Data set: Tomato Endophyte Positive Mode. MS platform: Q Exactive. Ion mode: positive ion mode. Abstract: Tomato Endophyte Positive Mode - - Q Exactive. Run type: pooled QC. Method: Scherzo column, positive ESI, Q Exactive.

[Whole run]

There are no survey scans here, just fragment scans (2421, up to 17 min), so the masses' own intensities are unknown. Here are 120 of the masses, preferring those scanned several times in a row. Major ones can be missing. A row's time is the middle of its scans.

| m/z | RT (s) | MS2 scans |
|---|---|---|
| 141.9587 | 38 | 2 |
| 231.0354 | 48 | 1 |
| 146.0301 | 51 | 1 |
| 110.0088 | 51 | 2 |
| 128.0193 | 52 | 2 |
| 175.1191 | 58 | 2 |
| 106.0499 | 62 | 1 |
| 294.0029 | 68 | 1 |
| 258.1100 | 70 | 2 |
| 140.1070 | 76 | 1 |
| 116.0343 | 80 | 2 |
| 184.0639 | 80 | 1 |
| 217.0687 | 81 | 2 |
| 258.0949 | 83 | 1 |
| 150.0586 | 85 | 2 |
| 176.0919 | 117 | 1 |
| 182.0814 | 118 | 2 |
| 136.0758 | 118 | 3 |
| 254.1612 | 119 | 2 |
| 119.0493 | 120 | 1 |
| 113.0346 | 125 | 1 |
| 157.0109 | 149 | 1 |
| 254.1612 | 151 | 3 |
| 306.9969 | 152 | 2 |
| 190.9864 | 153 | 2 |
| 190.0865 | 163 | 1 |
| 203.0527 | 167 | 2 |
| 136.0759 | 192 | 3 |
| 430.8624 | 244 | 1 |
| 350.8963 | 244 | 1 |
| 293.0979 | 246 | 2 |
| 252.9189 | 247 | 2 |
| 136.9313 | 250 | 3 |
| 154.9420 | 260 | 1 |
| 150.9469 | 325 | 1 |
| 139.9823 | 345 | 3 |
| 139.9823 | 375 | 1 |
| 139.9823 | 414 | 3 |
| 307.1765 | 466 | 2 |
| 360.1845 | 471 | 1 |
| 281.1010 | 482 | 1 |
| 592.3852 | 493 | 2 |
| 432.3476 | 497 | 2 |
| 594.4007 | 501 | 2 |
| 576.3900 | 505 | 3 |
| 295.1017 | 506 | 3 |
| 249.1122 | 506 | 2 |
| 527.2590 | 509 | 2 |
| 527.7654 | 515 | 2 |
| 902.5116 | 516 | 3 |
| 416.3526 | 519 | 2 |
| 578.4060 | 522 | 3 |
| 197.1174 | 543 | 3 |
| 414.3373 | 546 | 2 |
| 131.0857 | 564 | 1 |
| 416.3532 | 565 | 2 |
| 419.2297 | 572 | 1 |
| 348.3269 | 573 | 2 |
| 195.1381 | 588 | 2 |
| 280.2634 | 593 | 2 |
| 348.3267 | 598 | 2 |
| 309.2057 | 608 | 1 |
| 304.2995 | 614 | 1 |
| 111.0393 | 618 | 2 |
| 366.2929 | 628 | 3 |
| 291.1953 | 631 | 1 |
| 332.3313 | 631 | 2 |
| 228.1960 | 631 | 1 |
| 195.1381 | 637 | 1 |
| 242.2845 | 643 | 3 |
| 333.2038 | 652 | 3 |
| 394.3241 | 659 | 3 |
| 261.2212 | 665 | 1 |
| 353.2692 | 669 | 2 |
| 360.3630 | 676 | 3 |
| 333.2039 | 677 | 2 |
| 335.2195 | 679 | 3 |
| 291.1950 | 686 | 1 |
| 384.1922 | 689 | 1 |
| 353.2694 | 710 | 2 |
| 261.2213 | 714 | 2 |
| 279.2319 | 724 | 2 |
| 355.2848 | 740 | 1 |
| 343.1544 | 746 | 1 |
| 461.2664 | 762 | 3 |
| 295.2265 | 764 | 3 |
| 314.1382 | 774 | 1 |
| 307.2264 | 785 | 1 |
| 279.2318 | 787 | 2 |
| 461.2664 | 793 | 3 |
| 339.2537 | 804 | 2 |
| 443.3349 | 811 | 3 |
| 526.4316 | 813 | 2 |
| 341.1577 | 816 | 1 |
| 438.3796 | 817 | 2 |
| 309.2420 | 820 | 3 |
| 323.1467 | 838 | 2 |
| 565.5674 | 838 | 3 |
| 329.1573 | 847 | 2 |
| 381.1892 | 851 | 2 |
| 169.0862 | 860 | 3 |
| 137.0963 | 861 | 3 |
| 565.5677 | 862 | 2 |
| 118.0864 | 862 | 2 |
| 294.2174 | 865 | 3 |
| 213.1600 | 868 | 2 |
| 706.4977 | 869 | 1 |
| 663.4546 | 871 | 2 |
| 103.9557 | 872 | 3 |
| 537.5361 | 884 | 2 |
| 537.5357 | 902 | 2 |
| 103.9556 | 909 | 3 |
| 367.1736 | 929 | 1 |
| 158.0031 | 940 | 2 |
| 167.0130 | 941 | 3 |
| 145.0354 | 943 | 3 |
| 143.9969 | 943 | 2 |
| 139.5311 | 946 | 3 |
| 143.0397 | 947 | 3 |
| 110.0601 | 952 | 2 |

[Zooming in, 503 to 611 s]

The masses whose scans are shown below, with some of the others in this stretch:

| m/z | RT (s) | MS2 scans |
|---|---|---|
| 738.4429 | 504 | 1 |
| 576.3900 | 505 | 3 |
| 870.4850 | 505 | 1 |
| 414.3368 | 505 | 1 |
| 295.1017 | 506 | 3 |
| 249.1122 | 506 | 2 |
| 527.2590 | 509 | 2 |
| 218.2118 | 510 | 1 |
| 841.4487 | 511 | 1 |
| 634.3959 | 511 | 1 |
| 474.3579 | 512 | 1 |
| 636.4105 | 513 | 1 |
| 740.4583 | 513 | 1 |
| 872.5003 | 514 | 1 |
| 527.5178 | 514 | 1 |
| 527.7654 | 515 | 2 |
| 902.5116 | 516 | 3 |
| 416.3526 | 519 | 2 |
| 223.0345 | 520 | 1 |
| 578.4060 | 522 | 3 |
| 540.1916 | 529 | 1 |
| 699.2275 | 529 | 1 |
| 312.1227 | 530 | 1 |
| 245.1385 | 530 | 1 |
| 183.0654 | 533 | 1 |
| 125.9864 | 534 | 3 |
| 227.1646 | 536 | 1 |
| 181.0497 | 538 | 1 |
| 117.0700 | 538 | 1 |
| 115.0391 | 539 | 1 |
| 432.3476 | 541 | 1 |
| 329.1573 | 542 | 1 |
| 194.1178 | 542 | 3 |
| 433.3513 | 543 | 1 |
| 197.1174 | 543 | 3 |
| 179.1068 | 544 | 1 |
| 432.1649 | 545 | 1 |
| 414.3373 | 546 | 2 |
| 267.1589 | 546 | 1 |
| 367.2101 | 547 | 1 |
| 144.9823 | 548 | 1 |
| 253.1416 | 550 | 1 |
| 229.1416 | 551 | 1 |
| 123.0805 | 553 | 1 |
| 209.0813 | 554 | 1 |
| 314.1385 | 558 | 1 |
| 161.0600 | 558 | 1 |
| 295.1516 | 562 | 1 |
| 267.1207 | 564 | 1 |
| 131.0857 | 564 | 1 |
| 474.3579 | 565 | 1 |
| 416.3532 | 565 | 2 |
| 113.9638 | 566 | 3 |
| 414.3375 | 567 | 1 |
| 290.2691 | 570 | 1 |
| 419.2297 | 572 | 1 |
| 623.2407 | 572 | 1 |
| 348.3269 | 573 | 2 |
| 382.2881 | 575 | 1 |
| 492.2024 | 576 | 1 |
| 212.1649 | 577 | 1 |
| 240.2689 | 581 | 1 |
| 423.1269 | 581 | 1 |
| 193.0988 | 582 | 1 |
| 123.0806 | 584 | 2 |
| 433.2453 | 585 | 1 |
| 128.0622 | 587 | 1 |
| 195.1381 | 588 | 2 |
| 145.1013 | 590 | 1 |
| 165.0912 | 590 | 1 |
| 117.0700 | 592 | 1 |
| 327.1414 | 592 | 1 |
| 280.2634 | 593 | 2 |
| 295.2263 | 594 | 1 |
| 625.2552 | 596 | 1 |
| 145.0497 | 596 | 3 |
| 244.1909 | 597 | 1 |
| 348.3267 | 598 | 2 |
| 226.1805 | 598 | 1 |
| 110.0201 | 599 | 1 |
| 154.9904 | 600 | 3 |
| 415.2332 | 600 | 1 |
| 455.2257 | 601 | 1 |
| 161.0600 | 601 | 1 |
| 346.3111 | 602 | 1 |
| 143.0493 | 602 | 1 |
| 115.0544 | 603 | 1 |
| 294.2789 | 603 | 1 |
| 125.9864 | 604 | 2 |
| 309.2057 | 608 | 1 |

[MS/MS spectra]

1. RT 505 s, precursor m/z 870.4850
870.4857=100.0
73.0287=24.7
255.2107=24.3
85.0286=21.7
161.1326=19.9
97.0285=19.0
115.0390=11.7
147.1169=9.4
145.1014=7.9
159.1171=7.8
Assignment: Ion C44H72NO16+, likely [M+H]+ of C44H71NO16; structure open. Confidence 0.86. Likely class: Steroids and steroid derivatives.
Assigned peaks:
- 870.4857: C44H72NO16+ (precursor)
- 255.2107: C19H27+
- 161.1326: C12H17+
- 159.1171: C12H15+
- 147.1169: C11H15+
- 145.1014: C11H13+
- 115.0390: C5H7O3+
- 97.0285: C5H5O2+
- 85.0286: C4H5O2+
- 73.0287: C3H5O2+

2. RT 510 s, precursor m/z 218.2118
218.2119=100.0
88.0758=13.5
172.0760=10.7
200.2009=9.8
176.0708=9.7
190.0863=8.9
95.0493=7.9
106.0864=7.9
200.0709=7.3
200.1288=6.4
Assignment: Ion formula C12H28NO2+; adduct and structure open.

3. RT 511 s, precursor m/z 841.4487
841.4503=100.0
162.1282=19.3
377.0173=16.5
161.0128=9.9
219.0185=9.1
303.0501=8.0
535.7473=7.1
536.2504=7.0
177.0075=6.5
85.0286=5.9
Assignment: By mass alone: 162.1282 C11H16N+, 85.0286 C4H5O2+.

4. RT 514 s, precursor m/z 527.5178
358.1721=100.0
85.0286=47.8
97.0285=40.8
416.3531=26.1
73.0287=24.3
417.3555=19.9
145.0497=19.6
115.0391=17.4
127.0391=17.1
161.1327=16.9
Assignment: By mass alone: 161.1327 C12H17+, 127.0391 C6H7O3+, 115.0391 C5H7O3+, 97.0285 C5H5O2+, 85.0286 C4H5O2+, 73.0287 C3H5O2+.

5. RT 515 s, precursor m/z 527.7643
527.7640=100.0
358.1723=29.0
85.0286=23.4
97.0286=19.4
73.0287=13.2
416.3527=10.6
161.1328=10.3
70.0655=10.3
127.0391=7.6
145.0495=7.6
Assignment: By mass alone: 161.1328 C12H17+, 127.0391 C6H7O3+, 97.0286 C5H5O2+, 85.0286 C4H5O2+, 73.0287 C3H5O2+, 70.0655 C4H8N+.

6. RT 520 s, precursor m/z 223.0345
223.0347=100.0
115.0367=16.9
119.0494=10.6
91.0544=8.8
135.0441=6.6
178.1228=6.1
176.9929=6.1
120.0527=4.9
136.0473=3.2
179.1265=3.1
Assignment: Best ion formula, uncertain: C5H13NaO6P+. A better scan would help confirm this.

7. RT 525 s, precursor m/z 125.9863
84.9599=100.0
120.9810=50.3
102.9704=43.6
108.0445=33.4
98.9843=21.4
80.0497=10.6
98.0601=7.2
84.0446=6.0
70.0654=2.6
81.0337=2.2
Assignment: Likely calcium adduct ion: CaC3H4NO2+. Confidence 0.65.

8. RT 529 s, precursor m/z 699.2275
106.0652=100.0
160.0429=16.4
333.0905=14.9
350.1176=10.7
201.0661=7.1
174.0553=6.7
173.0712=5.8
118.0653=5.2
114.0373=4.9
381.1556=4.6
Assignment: Ion C32H39N6O8S2+, likely [M+H]+ of C32H38N6O8S2; structure open. Confidence 0.89. Likely class: Peptidomimetics.
Structure candidates, most likely first:
- 0.47 CC1(C)SC(C(NC(=O)C(N)c2ccccc2)C(=O)NC(C(=O)NC2C(=O)N3C2SC(C)(C)C3C(=O)O)c2ccccc2)NC1C(=O)O as [M+H]+
- 0.20 Ampicillin, CC1(C)SC2C(NC(=O)C(N)c3ccccc3)C(=O)N2C1C(=O)O as [2M+H]+
- 0.33 other
Assigned peaks:
- 174.0553: C10H8NO2+
- 173.0712: C10H9N2O+
- 160.0429: C6H10NO2S+
- 118.0653: C8H8N+
- 114.0373: C5H8NS+
- 106.0652: C7H8N+

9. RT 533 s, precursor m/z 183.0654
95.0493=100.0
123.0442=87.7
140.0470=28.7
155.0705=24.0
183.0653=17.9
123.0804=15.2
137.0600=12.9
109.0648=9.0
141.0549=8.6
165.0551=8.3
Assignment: Tentative: Syringaldehyde (C9H10O4, [M+H]+), COc1cc(C=O)cc(OC)c1O, or a close isomer. Compound class: Benzenoids > Phenols.
Assigned peaks:
- 183.0653: C9H11O4+ (precursor)
- 155.0705: C8H11O3+
- 140.0470: C7H8O3+•
- 123.0442: C7H7O2+
- 95.0493: C6H7O+

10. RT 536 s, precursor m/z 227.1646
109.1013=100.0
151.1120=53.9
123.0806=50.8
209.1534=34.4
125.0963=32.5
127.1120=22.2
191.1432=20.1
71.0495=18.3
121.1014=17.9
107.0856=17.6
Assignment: Ion C13H23O3+, likely [M+H]+ of C13H22O3; structure open. Confidence 0.89.
Structure candidates for C13H22O3 [M+H]+, most likely first:
- 0.19 6,6-dimethyl-2,5,10-undecanetrione, CC(=O)CCCC(C)(C)C(=O)CCC(C)=O
- 0.81 other
Assigned peaks:
- 209.1534: C13H21O2+
- 191.1432: C13H19O+
- 151.1120: C10H15O+
- 127.1120: C8H15O+
- 125.0963: C8H13O+
- 123.0806: C8H11O+
- 121.1014: C9H13+
- 109.1013: C8H13+
- 107.0856: C8H11+
- 71.0495: C4H7O+

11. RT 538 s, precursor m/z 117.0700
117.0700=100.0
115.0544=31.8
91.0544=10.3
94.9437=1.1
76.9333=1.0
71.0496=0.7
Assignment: Ion formula C9H9+; adduct and structure open.

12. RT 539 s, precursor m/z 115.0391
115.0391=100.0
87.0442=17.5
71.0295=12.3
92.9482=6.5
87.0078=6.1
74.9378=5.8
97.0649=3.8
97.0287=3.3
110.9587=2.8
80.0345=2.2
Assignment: Ion C5H7O3+, likely [M+H]+ of C5H6O3; structure open.

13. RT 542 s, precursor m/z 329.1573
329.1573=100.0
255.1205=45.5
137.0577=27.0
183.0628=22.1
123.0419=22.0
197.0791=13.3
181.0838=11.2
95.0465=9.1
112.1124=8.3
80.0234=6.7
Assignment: By mass alone: 112.1124 C7H14N+.

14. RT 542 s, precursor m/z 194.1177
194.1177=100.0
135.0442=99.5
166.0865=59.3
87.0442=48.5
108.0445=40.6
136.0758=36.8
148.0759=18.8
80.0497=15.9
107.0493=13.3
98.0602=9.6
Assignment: Ion C11H16NO2+, likely [M+H]+ of C11H15NO2; structure open. Confidence 0.85.
Structure candidates, most likely first:
- 0.05 isoproterenol, CC(C)NCC(O)c1ccc(O)c(O)c1 as [M+H-H2O]+
- 0.05 2-phenyl-2-(propylamino)acetic acid, CCCNC(C(=O)O)c1ccccc1 as [M+H]+
- 0.03 2-phenyl-2-(propan-2-ylamino)acetic acid, CC(C)NC(C(=O)O)c1ccccc1 as [M+H]+
- 0.87 other
Assigned peaks:
- 194.1177: C11H16NO2+ (precursor)
- 166.0865: C9H12NO2+
- 148.0759: C9H10NO+
- 136.0758: C8H10NO+
- 135.0442: C8H7O2+
- 108.0445: C6H6NO+
- 107.0493: C7H7O+
- 98.0602: C5H8NO+
- 87.0442: C4H7O2+
- 80.0497: C5H6N+

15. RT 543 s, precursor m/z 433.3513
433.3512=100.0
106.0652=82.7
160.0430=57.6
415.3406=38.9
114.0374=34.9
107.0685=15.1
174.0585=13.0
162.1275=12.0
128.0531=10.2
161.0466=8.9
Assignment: Losses from the precursor: H2O to 415.3406. By mass alone: 162.1275 C11H16N+, 106.0652 C7H8N+.

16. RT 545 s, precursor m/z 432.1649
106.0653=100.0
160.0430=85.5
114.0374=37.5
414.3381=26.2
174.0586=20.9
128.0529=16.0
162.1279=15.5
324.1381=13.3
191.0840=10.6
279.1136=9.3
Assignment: By mass alone: 162.1279 C11H16N+, 106.0653 C7H8N+.

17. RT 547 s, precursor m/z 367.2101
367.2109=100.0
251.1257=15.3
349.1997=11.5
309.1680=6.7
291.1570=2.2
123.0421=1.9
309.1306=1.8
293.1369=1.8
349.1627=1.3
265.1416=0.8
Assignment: Ion C18H32NaO6+, likely [M+Na]+ of C18H32O6; structure open. Confidence 0.85.
Assigned peaks:
- 367.2109: C18H32NaO6+ (precursor)
- 349.1997: C18H30NaO5+
- 309.1680: C15H26NaO5+
- 309.1306: C14H22NaO6+
- 293.1369: C14H22NaO5+
- 291.1570: C15H24NaO4+
- 265.1416: C13H22NaO4+
- 251.1257: C12H20NaO4+
- 123.0421: C5H8NaO2+

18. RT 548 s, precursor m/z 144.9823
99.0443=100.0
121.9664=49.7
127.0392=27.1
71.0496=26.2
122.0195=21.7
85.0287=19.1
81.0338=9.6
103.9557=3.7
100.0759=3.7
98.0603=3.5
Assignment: Reads as inorganic or metal-containing ion. A better scan would help confirm this. Confidence 0.78.

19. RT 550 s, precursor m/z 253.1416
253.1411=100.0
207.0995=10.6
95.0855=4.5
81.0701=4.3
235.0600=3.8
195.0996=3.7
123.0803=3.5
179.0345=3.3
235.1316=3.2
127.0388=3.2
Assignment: Best ion formula, uncertain: C12H22NaO4+. Confidence 0.52.
Assigned peaks:
- 253.1411: C12H22NaO4+ (precursor)
- 235.1316: C12H20NaO3+
- 207.0995: C10H16NaO3+
- 195.0996: C9H16NaO3+
- 127.0388: C6H7O3+
- 123.0803: C8H11O+
- 95.0855: C7H11+
- 81.0701: C6H9+

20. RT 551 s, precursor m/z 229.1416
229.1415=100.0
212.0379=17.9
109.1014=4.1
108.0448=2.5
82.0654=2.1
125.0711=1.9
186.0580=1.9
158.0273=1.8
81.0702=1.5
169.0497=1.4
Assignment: By mass alone: 82.0654 C5H8N+.

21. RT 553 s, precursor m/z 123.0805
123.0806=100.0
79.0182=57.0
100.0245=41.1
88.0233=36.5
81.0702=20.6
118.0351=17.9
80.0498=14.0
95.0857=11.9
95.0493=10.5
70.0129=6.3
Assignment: Ion C8H11O+, likely [M+H]+ of C8H10O; structure open.

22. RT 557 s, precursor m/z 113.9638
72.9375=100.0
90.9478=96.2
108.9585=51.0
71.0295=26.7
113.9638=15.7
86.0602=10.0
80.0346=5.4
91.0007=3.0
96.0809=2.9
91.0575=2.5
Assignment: Likely iron adduct ion: FeC2H4NO+. Confidence 0.97.

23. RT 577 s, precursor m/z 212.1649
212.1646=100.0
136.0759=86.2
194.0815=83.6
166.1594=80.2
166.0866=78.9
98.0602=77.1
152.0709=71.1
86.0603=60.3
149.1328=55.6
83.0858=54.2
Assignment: Best ion formula, uncertain: C12H22NO2+. Confidence 0.60.
Assigned peaks:
- 212.1646: C12H22NO2+ (precursor)
- 166.1594: C11H20N+
- 149.1328: C11H17+
- 83.0858: C6H11+

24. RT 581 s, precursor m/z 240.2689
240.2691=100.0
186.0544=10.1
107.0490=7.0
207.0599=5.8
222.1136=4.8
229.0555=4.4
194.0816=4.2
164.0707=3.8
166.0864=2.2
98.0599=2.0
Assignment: Unknown.

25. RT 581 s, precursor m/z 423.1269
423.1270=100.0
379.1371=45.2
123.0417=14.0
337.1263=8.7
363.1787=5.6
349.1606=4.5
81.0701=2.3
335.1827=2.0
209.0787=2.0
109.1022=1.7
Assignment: Ion C18H24NaO10+, likely [M+Na]+ of C18H24O10; structure open. Confidence 0.87.
Assigned peaks:
- 423.1270: C18H24NaO10+ (precursor)
- 379.1371: C17H24NaO8+
- 337.1263: C15H22NaO7+
- 209.0787: C9H14NaO4+
- 123.0417: C5H8NaO2+
- 81.0701: C6H9+

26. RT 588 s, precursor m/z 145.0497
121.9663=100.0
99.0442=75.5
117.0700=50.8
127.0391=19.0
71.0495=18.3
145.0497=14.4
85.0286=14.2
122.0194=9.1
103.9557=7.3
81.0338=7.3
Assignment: Ion formula C6H9O4+; adduct and structure open.

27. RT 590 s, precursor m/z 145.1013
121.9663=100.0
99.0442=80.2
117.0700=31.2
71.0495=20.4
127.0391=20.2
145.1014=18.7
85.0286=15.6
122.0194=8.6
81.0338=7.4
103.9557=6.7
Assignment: Best ion formula, uncertain: C11H13+. May be an in-source fragment. Much of the strong signal is not assigned to this ion.

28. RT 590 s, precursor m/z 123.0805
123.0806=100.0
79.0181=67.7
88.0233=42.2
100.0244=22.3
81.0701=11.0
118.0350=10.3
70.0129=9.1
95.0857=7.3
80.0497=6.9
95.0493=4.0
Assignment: Ion C8H11O+, likely [M+H]+ of C8H10O; structure open.

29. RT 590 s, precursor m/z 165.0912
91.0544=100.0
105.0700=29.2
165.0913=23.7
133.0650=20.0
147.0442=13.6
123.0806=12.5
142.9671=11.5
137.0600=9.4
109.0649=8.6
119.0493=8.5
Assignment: Ion C10H13O2+, likely [M+H]+ of C10H12O2; structure open. Confidence 0.73.
Structure candidates for C10H12O2 [M+H]+, most likely first:
- 0.27 Methyl 3-phenylpropionate, COC(=O)CCc1ccccc1
- 0.73 other
Assigned peaks:
- 165.0913: C10H13O2+ (precursor)
- 137.0600: C8H9O2+
- 133.0650: C9H9O+
- 123.0806: C8H11O+
- 119.0493: C8H7O+
- 109.0649: C7H9O+
- 105.0700: C8H9+
- 91.0544: C7H7+

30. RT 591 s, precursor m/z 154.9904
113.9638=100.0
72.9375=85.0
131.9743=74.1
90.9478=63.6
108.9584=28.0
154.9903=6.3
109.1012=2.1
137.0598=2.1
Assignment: Reads as inorganic or metal-containing ion. Confidence 0.80.

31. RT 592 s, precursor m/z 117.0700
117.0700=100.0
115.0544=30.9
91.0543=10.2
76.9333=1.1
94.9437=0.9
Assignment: Ion formula C9H9+; adduct and structure open.

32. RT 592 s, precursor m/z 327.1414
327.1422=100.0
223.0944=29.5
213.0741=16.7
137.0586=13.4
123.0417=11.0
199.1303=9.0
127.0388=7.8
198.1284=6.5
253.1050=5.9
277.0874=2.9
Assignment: Ion C14H24NaO7+, likely [M+Na]+ of C14H24O7; structure open. A better scan would help confirm this. Confidence 0.90.
Structure candidates for C14H24O7 [M+Na]+, most likely first:
- 0.35 CCOC(=O)CC(C)OC(=O)CC(C)OC(=O)CC(C)O
- 0.65 other
Assigned peaks:
- 327.1422: C14H24NaO7+ (precursor)
- 253.1050: C11H18NaO5+
- 223.0944: C10H16NaO4+
- 213.0741: C8H14NaO5+
- 199.1303: C9H20NaO3+
- 127.0388: C6H7O3+
- 123.0417: C5H8NaO2+

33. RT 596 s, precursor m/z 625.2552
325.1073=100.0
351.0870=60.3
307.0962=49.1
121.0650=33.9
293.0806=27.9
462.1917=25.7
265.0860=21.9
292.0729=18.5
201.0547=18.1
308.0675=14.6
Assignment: Tentatively Grossamide or its isomer, COc1cc(C2Oc3c(OC)cc(C=CC(=O)NCCc4ccc(O)cc4)cc3C2C(=O)NCCc2ccc(O)cc2)ccc1O (C36H36N2O8, [M+H]+). Confidence 0.54.
Structure candidates for C36H36N2O8 [M+H]+, most likely first:
- 0.54 Grossamide or its isomer, COc1cc(C2Oc3c(OC)cc(C=CC(=O)NCCc4ccc(O)cc4)cc3C2C(=O)NCCc2ccc(O)cc2)ccc1O
- 0.03 COc1cc(C=C(C(=O)NCCc2ccc(O)cc2)C(=Cc2ccc(O)c(OC)c2)C(=O)NCCc2ccc(O)cc2)ccc1O
- 0.43 other
Assigned peaks:
- 462.1917: C27H28NO6+
- 351.0870: C20H15O6+
- 325.1073: C19H17O5+
- 308.0675: C18H12O5+•
- 307.0962: C19H15O4+
- 293.0806: C18H13O4+
- 292.0729: C18H12O4+•
- 265.0860: C17H13O3+
- 201.0547: C12H9O3+
- 121.0650: C8H9O+

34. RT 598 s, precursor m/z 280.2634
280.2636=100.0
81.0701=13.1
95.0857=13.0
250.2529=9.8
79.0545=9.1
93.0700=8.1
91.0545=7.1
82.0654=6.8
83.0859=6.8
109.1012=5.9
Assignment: Tentatively the lipid SPB 18:2;O2 (C18H35NO2, [M+H-H2O]+). Confidence 0.61.
Assigned peaks:
- 280.2636: C18H34NO+ (precursor)
- 250.2529: C17H32N+
- 109.1012: C8H13+
- 95.0857: C7H11+
- 93.0700: C7H9+
- 91.0545: C7H7+
- 83.0859: C6H11+
- 82.0654: C5H8N+
- 81.0701: C6H9+
- 79.0545: C6H7+

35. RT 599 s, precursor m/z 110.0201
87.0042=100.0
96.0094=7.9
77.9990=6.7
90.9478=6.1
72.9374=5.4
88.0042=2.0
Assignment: Reads as inorganic or metal-containing ion. A better scan would help confirm this. Confidence 0.90.

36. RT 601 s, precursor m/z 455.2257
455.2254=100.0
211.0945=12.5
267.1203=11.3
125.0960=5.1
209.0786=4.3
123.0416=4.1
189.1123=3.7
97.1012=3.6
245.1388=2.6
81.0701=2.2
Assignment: Best ion formula, uncertain: C21H36NaO9+.
Assigned peaks:
- 455.2254: C21H36NaO9+ (precursor)
- 267.1203: C12H20NaO5+
- 245.1388: C12H21O5+
- 211.0945: C9H16NaO4+
- 209.0786: C9H14NaO4+
- 189.1123: C9H17O4+
- 125.0960: C8H13O+
- 123.0416: C5H8NaO2+
- 97.1012: C7H13+
- 81.0701: C6H9+

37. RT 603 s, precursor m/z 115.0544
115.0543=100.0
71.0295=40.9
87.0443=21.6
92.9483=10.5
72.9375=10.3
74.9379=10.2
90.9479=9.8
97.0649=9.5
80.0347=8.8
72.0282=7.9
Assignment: Ion formula C9H7+; adduct and structure open. May be an in-source fragment.

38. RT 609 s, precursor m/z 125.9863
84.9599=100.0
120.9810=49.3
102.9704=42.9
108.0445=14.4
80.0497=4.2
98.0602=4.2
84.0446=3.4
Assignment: Likely calcium adduct ion: CaC3H4NO2+. Confidence 0.65.

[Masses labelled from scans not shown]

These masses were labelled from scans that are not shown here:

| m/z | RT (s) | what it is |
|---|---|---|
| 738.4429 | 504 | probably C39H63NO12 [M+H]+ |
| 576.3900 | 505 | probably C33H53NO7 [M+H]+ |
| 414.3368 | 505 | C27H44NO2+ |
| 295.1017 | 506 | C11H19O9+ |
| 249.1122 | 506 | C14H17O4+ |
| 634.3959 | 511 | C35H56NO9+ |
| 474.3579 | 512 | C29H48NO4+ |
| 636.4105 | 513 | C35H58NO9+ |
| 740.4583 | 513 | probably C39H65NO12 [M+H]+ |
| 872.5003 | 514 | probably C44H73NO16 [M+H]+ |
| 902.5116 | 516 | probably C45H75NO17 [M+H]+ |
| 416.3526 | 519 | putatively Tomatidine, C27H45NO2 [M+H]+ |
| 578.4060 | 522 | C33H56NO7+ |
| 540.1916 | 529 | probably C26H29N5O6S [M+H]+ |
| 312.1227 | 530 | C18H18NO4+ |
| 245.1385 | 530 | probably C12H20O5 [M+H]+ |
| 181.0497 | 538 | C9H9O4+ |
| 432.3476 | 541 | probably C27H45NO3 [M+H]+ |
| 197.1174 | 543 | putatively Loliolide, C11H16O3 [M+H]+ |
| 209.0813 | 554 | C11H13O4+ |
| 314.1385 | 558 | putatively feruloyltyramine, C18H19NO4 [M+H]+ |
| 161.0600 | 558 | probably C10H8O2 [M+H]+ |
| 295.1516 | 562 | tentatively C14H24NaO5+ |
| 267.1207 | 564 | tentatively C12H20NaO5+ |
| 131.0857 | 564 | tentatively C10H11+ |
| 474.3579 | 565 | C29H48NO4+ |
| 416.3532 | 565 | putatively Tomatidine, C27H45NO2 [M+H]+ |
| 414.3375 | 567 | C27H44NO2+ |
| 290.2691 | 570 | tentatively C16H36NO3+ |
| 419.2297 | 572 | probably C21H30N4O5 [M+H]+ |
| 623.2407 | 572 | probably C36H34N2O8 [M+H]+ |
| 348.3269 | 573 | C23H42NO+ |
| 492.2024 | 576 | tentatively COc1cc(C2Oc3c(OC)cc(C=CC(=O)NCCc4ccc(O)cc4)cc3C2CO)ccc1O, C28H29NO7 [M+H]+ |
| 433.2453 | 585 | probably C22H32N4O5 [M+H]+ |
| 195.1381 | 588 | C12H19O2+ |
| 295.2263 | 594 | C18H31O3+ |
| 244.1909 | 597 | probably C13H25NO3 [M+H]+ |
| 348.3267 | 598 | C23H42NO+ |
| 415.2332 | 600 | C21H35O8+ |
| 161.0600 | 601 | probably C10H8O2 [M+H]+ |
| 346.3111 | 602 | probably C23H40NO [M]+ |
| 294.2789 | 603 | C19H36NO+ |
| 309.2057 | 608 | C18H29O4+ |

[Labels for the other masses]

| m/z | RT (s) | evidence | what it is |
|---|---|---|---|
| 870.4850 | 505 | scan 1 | probably C44H71NO16 [M+H]+ |
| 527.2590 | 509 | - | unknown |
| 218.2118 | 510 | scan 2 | probably C12H28NO2+ |
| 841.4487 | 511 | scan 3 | unknown |
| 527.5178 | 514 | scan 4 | unknown |
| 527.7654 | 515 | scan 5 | unknown |
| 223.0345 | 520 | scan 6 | tentatively C5H13NaO6P+ |
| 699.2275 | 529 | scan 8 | probably C32H38N6O8S2 [M+H]+ |
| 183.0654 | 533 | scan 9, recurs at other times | tentatively Syringaldehyde or an isomer, C9H10O4 [M+H]+ (perhaps background, or a peak's tail) |
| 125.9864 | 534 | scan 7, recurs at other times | probably a calcium adduct ion (perhaps background, or a peak's tail) |
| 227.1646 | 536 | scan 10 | probably C13H22O3 [M+H]+ |
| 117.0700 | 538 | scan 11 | probably C9H9+ |
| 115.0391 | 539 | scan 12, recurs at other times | probably C5H6O3 [M+H]+ (perhaps background, or a peak's tail) |
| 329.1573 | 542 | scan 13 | unknown |
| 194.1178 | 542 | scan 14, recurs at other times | probably C11H15NO2 [M+H]+ (perhaps background, or a peak's tail) |
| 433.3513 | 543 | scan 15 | unknown |
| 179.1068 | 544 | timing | probably [M+H-H2O]+ of the molecule that gives 197.1174 (putatively Loliolide) |
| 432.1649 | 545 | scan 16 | unknown |
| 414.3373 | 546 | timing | probably [M+H-H2O]+ of the molecule that gives 432.3476 (C27H45NO3) |
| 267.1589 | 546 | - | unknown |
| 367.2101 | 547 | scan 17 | probably C18H32O6 [M+Na]+ |
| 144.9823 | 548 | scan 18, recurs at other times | probably an inorganic or metal-containing ion (perhaps background, or a peak's tail) |
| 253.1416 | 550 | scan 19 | tentatively C12H22NaO4+ |
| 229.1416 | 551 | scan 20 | unknown |
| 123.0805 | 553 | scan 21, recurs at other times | probably C8H10O [M+H]+ (perhaps background, or a peak's tail) |
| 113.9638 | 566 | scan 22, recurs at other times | probably an iron adduct ion (perhaps background, or a peak's tail) |
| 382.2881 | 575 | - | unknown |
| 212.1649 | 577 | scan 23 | tentatively C12H22NO2+ |
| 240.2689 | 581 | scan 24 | unknown |
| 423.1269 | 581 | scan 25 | probably C18H24O10 [M+Na]+ |
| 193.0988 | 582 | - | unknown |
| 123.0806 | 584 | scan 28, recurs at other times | probably C8H10O [M+H]+ (perhaps background, or a peak's tail) |
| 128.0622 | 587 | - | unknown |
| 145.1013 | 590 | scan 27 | tentatively C11H13+ (the spectrum may be mixed) |
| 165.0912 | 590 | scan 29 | probably C10H12O2 [M+H]+ |
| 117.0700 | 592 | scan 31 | probably C9H9+ |
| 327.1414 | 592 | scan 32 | probably C14H24O7 [M+Na]+ |
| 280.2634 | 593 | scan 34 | tentatively SPB 18:2;O2, C18H35NO2 [M+H-H2O]+ |
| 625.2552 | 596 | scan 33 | tentatively Grossamide or its isomer, C36H36N2O8 [M+H]+ |
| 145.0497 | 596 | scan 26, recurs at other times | probably C6H9O4+ (perhaps background, or a peak's tail) |
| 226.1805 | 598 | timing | probably [M+H-H2O]+ of the molecule that gives 244.1909 (C13H25NO3) |
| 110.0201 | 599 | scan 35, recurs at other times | probably an inorganic or metal-containing ion (perhaps background, or a peak's tail) |
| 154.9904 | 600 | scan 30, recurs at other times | probably an inorganic or metal-containing ion (perhaps background, or a peak's tail) |
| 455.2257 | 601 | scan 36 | tentatively C21H36NaO9+ |
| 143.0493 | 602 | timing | probably [M+H-H2O]+ of the molecule that gives 161.0600 (C10H8O2) |
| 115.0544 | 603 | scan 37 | probably C9H7+ |
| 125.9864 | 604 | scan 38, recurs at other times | probably a calcium adduct ion (perhaps background, or a peak's tail) |

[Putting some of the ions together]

- At 541 s, 2 masses probably come from one molecule, C27H45NO3: 432.3476 [M+H]+ and 414.3373 [M+H-H2O]+.
- At 543 s, 2 masses probably come from one molecule, putatively Loliolide (C11H16O3): 197.1174 [M+H]+ and 179.1068 [M+H-H2O]+.
- At 597 s, 2 masses probably come from one molecule, C13H25NO3: 244.1909 [M+H]+ and 226.1805 [M+H-H2O]+.
- At 601 s, 2 masses probably come from one molecule, C10H8O2: 161.0600 [M+H]+ and 143.0493 [M+H-H2O]+.